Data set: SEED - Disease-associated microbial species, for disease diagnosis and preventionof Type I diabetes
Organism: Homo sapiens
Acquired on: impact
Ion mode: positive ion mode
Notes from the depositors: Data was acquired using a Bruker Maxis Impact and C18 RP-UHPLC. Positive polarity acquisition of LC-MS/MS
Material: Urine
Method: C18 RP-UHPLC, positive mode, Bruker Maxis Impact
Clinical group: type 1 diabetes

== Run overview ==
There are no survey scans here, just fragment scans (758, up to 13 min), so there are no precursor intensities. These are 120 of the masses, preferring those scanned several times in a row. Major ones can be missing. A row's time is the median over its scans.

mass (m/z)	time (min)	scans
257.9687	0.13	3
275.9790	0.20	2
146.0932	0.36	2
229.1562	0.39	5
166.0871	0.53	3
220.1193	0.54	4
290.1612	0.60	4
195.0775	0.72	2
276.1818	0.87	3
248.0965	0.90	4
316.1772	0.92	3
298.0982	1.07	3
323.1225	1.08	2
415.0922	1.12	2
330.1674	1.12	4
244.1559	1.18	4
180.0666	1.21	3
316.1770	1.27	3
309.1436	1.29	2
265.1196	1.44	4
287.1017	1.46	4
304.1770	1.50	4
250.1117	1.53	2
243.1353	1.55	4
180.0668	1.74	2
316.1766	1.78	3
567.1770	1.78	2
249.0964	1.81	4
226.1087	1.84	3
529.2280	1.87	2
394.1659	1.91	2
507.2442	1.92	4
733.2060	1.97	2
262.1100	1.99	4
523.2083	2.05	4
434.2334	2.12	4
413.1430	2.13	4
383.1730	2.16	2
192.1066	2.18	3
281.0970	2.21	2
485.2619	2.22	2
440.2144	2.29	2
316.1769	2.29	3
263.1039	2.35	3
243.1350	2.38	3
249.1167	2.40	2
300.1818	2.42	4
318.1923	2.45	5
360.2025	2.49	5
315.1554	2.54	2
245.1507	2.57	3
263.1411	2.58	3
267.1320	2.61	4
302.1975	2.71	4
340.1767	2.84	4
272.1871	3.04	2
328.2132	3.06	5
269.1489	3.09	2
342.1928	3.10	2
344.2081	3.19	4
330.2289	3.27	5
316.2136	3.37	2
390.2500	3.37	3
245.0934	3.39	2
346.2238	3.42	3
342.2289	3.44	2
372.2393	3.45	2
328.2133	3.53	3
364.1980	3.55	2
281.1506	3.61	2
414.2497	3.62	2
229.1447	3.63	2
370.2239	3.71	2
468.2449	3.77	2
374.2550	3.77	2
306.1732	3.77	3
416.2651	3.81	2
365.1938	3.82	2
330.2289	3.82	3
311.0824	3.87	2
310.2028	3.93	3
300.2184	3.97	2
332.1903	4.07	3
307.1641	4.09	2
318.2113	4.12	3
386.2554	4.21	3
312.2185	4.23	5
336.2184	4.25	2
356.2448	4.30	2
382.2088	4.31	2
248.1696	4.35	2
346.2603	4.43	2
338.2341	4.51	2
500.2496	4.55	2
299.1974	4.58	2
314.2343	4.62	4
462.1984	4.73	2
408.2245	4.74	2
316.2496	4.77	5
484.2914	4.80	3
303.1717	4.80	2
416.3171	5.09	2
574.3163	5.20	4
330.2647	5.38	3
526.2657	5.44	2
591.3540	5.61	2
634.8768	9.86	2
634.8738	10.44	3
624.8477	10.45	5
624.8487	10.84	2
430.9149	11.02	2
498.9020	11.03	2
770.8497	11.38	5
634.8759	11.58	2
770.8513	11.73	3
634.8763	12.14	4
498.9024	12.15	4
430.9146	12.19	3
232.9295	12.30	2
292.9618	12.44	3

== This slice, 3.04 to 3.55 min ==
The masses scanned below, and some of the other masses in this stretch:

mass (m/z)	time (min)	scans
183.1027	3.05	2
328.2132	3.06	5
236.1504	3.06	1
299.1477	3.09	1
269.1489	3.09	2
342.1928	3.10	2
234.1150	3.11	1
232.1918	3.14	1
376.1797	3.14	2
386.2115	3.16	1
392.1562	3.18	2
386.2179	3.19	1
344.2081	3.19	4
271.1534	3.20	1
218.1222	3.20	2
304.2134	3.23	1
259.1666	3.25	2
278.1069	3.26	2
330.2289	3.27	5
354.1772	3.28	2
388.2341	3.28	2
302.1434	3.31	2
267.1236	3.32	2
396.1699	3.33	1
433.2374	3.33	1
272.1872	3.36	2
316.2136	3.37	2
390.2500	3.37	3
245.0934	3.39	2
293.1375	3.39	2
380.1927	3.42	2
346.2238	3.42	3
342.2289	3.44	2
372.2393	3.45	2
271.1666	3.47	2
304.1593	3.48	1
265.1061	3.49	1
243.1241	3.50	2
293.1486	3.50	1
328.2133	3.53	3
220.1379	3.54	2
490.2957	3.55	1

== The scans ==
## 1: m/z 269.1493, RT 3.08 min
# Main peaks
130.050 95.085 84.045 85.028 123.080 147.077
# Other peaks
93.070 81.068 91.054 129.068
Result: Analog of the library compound (CC=CC=CC(=O)NC(CCC(N)=O)C(=O)O); mass difference +28.0313, +C2H4. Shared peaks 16, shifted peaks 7. That gives C13H20N2O4 ([M+H]+). Treat the relationship as a lead only.
Fragment ions:
  84.045 C4H6NO+
  85.028 C4H5O2+
  91.054 C7H7+
  95.085 C7H11+
  123.080 C8H11O+
  130.050 C5H8NO3+
  147.077 C5H11N2O3+

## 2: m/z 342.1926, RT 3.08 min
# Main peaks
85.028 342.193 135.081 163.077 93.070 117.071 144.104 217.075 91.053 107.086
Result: [M+H]+ of CAR 10:3;O2, C17H27NO6 (rule-based lipid annotation). Only the carbons, unsaturation and extra oxygens of the chain are known.
Fragment ions:
  85.028 C4H5O2+
  93.070 C7H9+
  107.086 C8H11+
  117.071 C9H9+
  135.081 C9H11O+
  163.077 C10H11O2+
  342.193 C17H28NO6+ precursor

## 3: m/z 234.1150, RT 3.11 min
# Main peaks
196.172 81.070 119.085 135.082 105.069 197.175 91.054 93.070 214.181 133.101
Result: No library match. No formula scored well. Low-mass fragments fit 81.070 C6H9+.

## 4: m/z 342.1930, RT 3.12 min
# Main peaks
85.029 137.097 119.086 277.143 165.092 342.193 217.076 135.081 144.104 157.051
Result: Fragments are those of a acylcarnitine. Mass fits CAR 10:3;O2, C17H27NO6, as [M+H]+.
Fragment ions:
  85.029 C4H5O2+
  119.086 C9H11+
  135.081 C9H11O+
  137.097 C9H13O+
  157.051 C7H9O4+
  165.092 C10H13O2+
  277.143 C16H21O4+
  342.193 C17H28NO6+ precursor

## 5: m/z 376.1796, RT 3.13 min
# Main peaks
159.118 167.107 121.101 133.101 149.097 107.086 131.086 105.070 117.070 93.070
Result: Tentative composition C17H30NO6S+. Confidence 0.78.
Fragment ions:
  93.070 C7H9+
  105.070 C8H9+
  107.086 C8H11+
  117.070 C9H9+
  121.101 C9H13+
  131.086 C10H11+
  133.101 C10H13+
  149.097 C10H13O+
  159.118 C12H15+
  167.107 C10H15O2+

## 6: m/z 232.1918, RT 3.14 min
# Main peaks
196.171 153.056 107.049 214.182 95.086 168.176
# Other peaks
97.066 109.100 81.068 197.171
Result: The ion is C12H26NO3+. Confidence 0.93.
Fragment ions:
  95.086 C7H11+
  97.066 C6H9O+
  107.049 C7H7O+
  168.176 C11H22N+
  196.171 C12H22NO+

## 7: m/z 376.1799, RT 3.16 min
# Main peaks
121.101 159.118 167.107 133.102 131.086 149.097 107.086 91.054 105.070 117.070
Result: Tentative composition C17H30NO6S+. Confidence 0.78.
Fragment ions:
  91.054 C7H7+
  105.070 C8H9+
  107.086 C8H11+
  117.070 C9H9+
  121.101 C9H13+
  131.086 C10H11+
  133.102 C10H13+
  149.097 C10H13O+
  159.118 C12H15+
  167.107 C10H15O2+

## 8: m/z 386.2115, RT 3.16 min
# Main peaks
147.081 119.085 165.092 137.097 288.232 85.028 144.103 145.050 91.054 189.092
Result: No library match. No formula scored well. Low-mass fragments fit 144.103 C7H14NO2+, 137.097 C9H13O+, 119.085 C9H11+, 91.054 C7H7+, 85.028 C4H5O2+. Often a marker: 91.054 (benzyl or tropylium); isomers are possible.

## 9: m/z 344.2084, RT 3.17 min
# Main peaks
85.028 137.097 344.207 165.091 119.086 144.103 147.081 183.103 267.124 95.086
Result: acylcarnitine; CAR 10:2;O2; C17H29NO6; [M+H]+.
Fragment ions:
  85.028 C4H5O2+
  95.086 C7H11+
  119.086 C9H11+
  137.097 C9H13O+
  144.103 C7H14NO2+
  147.081 C10H11O+
  165.091 C10H13O2+
  183.103 C10H15O3+
  267.124 C14H19O5+
  344.207 C17H30NO6+ precursor

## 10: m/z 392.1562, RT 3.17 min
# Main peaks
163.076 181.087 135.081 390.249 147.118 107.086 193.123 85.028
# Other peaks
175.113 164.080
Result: C16H26NO10+; most likely C16H22O10 as [M+NH4]+. No structure assigned. Confidence 0.96.
Fragment ions:
  85.028 C4H5O2+
  107.086 C8H11+
  135.081 C9H11O+
  147.118 C11H15+
  163.076 C10H11O2+
  175.113 C12H15O+
  181.087 C10H13O3+
  193.123 C12H17O2+

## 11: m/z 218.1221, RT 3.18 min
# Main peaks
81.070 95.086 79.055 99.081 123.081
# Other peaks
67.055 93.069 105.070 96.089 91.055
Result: The ion is C10H20NO2S+. Confidence 0.96.
Fragment ions:
  67.055 C5H7+
  79.055 C6H7+
  81.070 C6H9+
  91.055 C7H7+
  95.086 C7H11+
  99.081 C6H11O+
  105.070 C8H9+
  123.081 C8H11O+

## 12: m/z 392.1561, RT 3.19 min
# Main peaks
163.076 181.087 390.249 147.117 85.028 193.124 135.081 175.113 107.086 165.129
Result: C16H26NO10+; most likely C16H22O10 as [M+NH4]+. No structure assigned. Confidence 0.94.
Fragment ions:
  85.028 C4H5O2+
  107.086 C8H11+
  135.081 C9H11O+
  147.117 C11H15+
  163.076 C10H11O2+
  165.129 C11H17O+
  175.113 C12H15O+
  181.087 C10H13O3+
  193.124 C12H17O2+

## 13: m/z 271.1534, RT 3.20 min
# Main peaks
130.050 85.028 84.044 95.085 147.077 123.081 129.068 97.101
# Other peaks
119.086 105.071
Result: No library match. No formula scored well. Low-mass fragments fit 119.086 C9H11+, 105.071 C8H9+, 97.101 C7H13+, 95.085 C7H11+, 85.028 C4H5O2+, 84.044 C4H6NO+. Often a marker: 84.044 (glutamate or glutamine fragment); isomers are possible.

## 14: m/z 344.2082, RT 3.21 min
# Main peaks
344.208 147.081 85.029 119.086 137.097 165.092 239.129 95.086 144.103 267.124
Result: Fragments are those of a acylcarnitine. Mass fits CAR 10:2;O2, C17H29NO6, as [M+H]+. Only the carbons, unsaturation and extra oxygens of the chain are known.
Fragment ions:
  85.029 C4H5O2+
  95.086 C7H11+
  119.086 C9H11+
  137.097 C9H13O+
  144.103 C7H14NO2+
  147.081 C10H11O+
  165.092 C10H13O2+
  239.129 C13H19O4+
  267.124 C14H19O5+
  344.208 C17H30NO6+ precursor

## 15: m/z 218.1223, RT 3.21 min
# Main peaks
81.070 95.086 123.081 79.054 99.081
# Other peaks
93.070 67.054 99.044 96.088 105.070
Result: The ion is C10H20NO2S+. Confidence 0.96.
Fragment ions:
  67.054 C5H7+
  79.054 C6H7+
  81.070 C6H9+
  93.070 C7H9+
  95.086 C7H11+
  99.044 C5H7O2+
  99.081 C6H11O+
  105.070 C8H9+
  123.081 C8H11O+

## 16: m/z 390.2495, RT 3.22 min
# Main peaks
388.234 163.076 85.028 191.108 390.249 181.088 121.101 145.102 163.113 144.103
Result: C19H36NO7+; most likely C19H35NO7 as [M+H]+. No structure assigned. A better scan would help confirm this. Confidence 0.84.
Fragment ions:
  85.028 C4H5O2+
  121.101 C9H13+
  144.103 C7H14NO2+
  145.102 C11H13+
  163.076 C10H11O2+
  163.113 C11H15O+
  191.108 C12H15O2+
  390.249 C19H36NO7+ precursor

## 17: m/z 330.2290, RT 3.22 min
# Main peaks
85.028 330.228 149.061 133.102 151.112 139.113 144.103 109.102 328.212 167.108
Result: [M+H]+ of CAR 10:1;O, C17H31NO5 (rule-based lipid annotation).
Fragment ions:
  85.028 C4H5O2+
  109.102 C8H13+
  133.102 C10H13+
  139.113 C9H15O+
  144.103 C7H14NO2+
  149.061 C9H9O2+
  151.112 C10H15O+
  167.108 C10H15O2+
  330.228 C17H32NO5+ precursor

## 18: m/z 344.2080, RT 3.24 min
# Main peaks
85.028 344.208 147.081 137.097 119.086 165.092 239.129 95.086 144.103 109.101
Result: CAR 10:2;O2, C17H29NO6, [M+H]+; acylcarnitine by its class-specific fragments.
Fragment ions:
  85.028 C4H5O2+
  95.086 C7H11+
  109.101 C8H13+
  119.086 C9H11+
  137.097 C9H13O+
  144.103 C7H14NO2+
  147.081 C10H11O+
  165.092 C10H13O2+
  239.129 C13H19O4+
  344.208 C17H30NO6+ precursor

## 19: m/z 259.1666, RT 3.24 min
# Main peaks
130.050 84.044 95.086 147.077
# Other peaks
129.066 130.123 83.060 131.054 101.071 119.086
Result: Tentatively 4-methylhexanoylglutamine, CCC(C)CCC(=O)NC(CCC(N)=O)C(=O)O or a related isomer (C12H22N2O4, [M+H]+). Confidence 0.52. Likely class: Carboxylic acids and derivatives.
Fragment ions:
  83.060 C4H7N2+
  84.044 C4H6NO+
  95.086 C7H11+
  129.066 C5H9N2O2+
  130.050 C5H8NO3+
  130.123 C7H16NO+
  147.077 C5H11N2O3+

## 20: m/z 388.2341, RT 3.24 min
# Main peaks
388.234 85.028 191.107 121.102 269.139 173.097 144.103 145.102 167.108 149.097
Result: C19H34NO7+; most likely C19H33NO7 as [M+H]+. No structure assigned. Confidence 0.95.
Fragment ions:
  85.028 C4H5O2+
  121.102 C9H13+
  144.103 C7H14NO2+
  145.102 C11H13+
  149.097 C10H13O+
  167.108 C10H15O2+
  173.097 C12H13O+
  191.107 C12H15O2+
  269.139 C14H21O5+
  388.234 C19H34NO7+ precursor

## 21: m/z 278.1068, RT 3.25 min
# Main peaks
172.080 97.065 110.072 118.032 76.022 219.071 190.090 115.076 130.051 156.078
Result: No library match. No formula scored well. Low-mass fragments fit 130.051 C5H8NO3+, 115.076 C6H11O2+.

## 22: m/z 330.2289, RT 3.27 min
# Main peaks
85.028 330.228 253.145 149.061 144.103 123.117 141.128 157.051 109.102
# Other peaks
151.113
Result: Lipid: CAR 10:1;O (C17H31NO5, [M+H]+). Only the carbons, unsaturation and extra oxygens of the chain are known.
Fragment ions:
  85.028 C4H5O2+
  109.102 C8H13+
  123.117 C9H15+
  141.128 C9H17O+
  144.103 C7H14NO2+
  149.061 C9H9O2+
  151.113 C10H15O+
  157.051 C7H9O4+
  253.145 C14H21O4+
  330.228 C17H32NO5+ precursor

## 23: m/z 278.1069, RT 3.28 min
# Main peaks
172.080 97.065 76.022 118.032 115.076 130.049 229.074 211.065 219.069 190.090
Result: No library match. Tentative formulas, best first: C11H20NO5S+, score 0.31.

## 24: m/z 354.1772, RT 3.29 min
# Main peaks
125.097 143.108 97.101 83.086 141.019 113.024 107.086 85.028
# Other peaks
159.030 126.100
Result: C14H28NO9+; most likely C14H24O9 as [M+NH4]+. No structure assigned. Confidence 0.97.
Fragment ions:
  83.086 C6H11+
  85.028 C4H5O2+
  97.101 C7H13+
  107.086 C8H11+
  113.024 C5H5O3+
  125.097 C8H13O+
  141.019 C6H5O4+
  143.108 C8H15O2+
  159.030 C6H7O5+

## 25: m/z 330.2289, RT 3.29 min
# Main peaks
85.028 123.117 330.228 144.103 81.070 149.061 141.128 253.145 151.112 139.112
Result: acylcarnitine; CAR 10:1;O; C17H31NO5; [M+H]+.
Fragment ions:
  81.070 C6H9+
  85.028 C4H5O2+
  123.117 C9H15+
  139.112 C9H15O+
  141.128 C9H17O+
  144.103 C7H14NO2+
  149.061 C9H9O2+
  151.112 C10H15O+
  253.145 C14H21O4+
  330.228 C17H32NO5+ precursor

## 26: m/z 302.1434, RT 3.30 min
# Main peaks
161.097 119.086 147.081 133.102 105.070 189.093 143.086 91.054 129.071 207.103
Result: Tentative composition C14H24NO4S+. Confidence 0.50.
Fragment ions:
  91.054 C7H7+
  105.070 C8H9+
  119.086 C9H11+
  129.071 C10H9+
  133.102 C10H13+
  143.086 C11H11+
  147.081 C10H11O+
  161.097 C11H13O+
  189.093 C12H13O2+
  207.103 C12H15O3+

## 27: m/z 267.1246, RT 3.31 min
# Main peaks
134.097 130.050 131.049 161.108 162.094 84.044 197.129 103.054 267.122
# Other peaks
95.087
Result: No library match. No formula scored well. Low-mass fragments fit 161.108 C10H13N2+, 134.097 C9H12N+, 103.054 C8H7+, 95.087 C7H11+, 84.044 C4H6NO+. Often a marker: 84.044 (glutamate or glutamine fragment); isomers are possible.

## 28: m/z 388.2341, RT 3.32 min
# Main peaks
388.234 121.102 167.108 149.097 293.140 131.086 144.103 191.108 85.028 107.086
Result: Tentatively the lipid CAR 12:2;O3 (C19H33NO7, [M+H]+). Confidence 0.56.
Fragment ions:
  85.028 C4H5O2+
  107.086 C8H11+
  121.102 C9H13+
  131.086 C10H11+
  144.103 C7H14NO2+
  149.097 C10H13O+
  167.108 C10H15O2+
  191.108 C12H15O2+
  293.140 C16H21O5+
  388.234 C19H34NO7+ precursor

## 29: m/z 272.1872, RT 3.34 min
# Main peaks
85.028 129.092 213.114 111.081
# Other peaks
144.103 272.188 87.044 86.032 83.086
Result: Lipid: CAR 7:1 (C14H25NO4, [M+H]+).
Fragment ions:
  85.028 C4H5O2+
  111.081 C7H11O+
  129.092 C7H13O2+
  144.103 C7H14NO2+
  213.114 C11H17O4+
  272.188 C14H26NO4+ precursor

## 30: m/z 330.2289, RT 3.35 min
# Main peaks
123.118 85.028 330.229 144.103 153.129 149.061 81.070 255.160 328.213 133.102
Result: Fragments are those of a acylcarnitine. Mass fits CAR 10:1;O, C17H31NO5, as [M+H]+. The places of the oxygens and of any double bond are not determined.
Fragment ions:
  81.070 C6H9+
  85.028 C4H5O2+
  123.118 C9H15+
  133.102 C10H13+
  144.103 C7H14NO2+
  149.061 C9H9O2+
  153.129 C10H17O+
  255.160 C14H23O4+
  330.229 C17H32NO5+ precursor

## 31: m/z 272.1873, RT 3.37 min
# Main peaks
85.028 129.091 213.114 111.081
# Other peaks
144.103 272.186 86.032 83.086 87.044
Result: Lipid: CAR 7:1 (C14H25NO4, [M+H]+). Double-bond position and branching are not determined.
Fragment ions:
  85.028 C4H5O2+
  111.081 C7H11O+
  129.091 C7H13O2+
  144.103 C7H14NO2+
  213.114 C11H17O4+
  272.186 C14H26NO4+ precursor

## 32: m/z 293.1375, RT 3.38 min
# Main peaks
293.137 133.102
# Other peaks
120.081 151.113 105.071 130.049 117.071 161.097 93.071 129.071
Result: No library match. No formula scored well. Low-mass fragments fit 151.113 C10H15O+, 133.102 C10H13+, 120.081 C8H10N+, 117.071 C9H9+, 93.071 C7H9+. Often a marker: 120.081 (phenylalanine immonium); isomers are possible.

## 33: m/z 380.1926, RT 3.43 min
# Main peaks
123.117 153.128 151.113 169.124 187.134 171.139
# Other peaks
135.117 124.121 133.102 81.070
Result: C16H30NO9+; most likely C16H26O9 as [M+NH4]+. No structure assigned. Confidence 0.91.
Fragment ions:
  81.070 C6H9+
  123.117 C9H15+
  133.102 C10H13+
  135.117 C10H15+
  151.113 C10H15O+
  153.128 C10H17O+
  169.124 C10H17O2+
  171.139 C10H19O2+
  187.134 C10H19O3+

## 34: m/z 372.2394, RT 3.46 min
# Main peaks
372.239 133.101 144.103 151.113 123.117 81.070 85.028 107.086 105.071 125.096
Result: C19H34NO6+; most likely C19H33NO6 as [M+H]+. No structure assigned. Confidence 0.73.
Fragment ions:
  81.070 C6H9+
  85.028 C4H5O2+
  105.071 C8H9+
  107.086 C8H11+
  123.117 C9H15+
  125.096 C8H13O+
  133.101 C10H13+
  144.103 C7H14NO2+
  151.113 C10H15O+
  372.239 C19H34NO6+ precursor

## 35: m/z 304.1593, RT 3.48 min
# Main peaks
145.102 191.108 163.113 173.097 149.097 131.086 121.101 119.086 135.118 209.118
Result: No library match. Tentative formulas, best first: C14H26NO4S+, score 0.75. The first would be C14H25NO4S as [M+H]+. Assuming C14H26NO4S+: fragment formulas: 209.118 C12H17O3+, 191.108 C12H15O2+, 173.097 C12H13O+, 163.113 C11H15O+, 149.097 C10H13O+, 145.102 C11H13+, 135.118 C10H15+, 131.086 C10H11+, 121.101 C9H13+, 119.086 C9H11+.

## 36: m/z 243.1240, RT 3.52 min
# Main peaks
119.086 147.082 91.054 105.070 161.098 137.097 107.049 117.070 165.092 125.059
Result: C12H19O5+; most likely C12H18O5 as [M+H]+. No structure assigned. Confidence 0.92.
Fragment ions:
  91.054 C7H7+
  105.070 C8H9+
  107.049 C7H7O+
  117.070 C9H9+
  119.086 C9H11+
  125.059 C7H9O2+
  137.097 C9H13O+
  147.082 C10H11O+
  165.092 C10H13O2+

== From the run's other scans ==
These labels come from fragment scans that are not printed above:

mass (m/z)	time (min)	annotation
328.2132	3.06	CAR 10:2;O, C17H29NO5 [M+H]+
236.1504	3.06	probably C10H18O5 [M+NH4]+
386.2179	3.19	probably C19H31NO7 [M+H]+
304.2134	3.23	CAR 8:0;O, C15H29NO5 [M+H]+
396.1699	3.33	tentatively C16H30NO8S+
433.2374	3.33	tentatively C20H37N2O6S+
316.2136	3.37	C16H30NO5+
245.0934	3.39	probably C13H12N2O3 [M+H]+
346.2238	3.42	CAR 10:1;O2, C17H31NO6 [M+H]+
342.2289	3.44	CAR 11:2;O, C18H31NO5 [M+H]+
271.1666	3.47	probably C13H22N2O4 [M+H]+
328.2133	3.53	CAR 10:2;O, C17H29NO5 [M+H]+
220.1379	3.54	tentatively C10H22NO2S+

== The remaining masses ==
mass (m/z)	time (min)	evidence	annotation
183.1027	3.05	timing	probably [M+H-2H2O]+ of the molecule that gives 236.1504 (C10H18O5)
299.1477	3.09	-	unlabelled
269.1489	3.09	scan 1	probably C13H20N2O4 [M+H]+
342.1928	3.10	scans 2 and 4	CAR 10:3;O2, C17H27NO6 [M+H]+
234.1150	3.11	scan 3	unlabelled
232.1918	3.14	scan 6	C12H26NO3+
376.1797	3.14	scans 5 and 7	tentatively C17H30NO6S+
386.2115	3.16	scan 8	unlabelled
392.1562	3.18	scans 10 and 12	probably C16H22O10 [M+NH4]+
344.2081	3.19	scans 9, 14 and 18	CAR 10:2;O2, C17H29NO6 [M+H]+
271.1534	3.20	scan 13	unlabelled
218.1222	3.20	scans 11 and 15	C10H20NO2S+
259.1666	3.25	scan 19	tentatively 4-methylhexanoylglutamine or an isomer, C12H22N2O4 [M+H]+
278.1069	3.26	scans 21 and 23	unlabelled
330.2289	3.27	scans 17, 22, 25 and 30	CAR 10:1;O, C17H31NO5 [M+H]+
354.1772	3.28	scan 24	probably C14H24O9 [M+NH4]+
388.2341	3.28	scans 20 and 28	tentatively CAR 12:2;O3, C19H33NO7 [M+H]+
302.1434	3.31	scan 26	tentatively C14H24NO4S+
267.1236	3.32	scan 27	unlabelled
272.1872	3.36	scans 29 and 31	CAR 7:1, C14H25NO4 [M+H]+
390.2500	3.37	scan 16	probably C19H35NO7 [M+H]+
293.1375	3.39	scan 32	unlabelled
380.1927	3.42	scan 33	probably C16H26O9 [M+NH4]+
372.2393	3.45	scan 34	probably C19H33NO6 [M+H]+
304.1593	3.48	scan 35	unlabelled
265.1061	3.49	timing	probably [M+Na]+ of the molecule that gives 243.1241 (C12H18O5)
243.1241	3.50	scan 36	probably C12H18O5 [M+H]+
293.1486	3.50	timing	probably [M+Na]+ of the molecule that gives 271.1666 (C13H22N2O4)
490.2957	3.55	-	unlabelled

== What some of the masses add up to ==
- At 3.06 min, 2 masses probably come from one molecule, C10H18O5: 236.1504 [M+NH4]+ and 183.1027 [M+H-2H2O]+.
- At 3.47 min, 2 masses probably come from one molecule, C13H22N2O4: 271.1666 [M+H]+ and 293.1486 [M+Na]+.
- At 3.50 min, 2 masses probably come from one molecule, C12H18O5: 243.1241 [M+H]+ and 265.1061 [M+Na]+.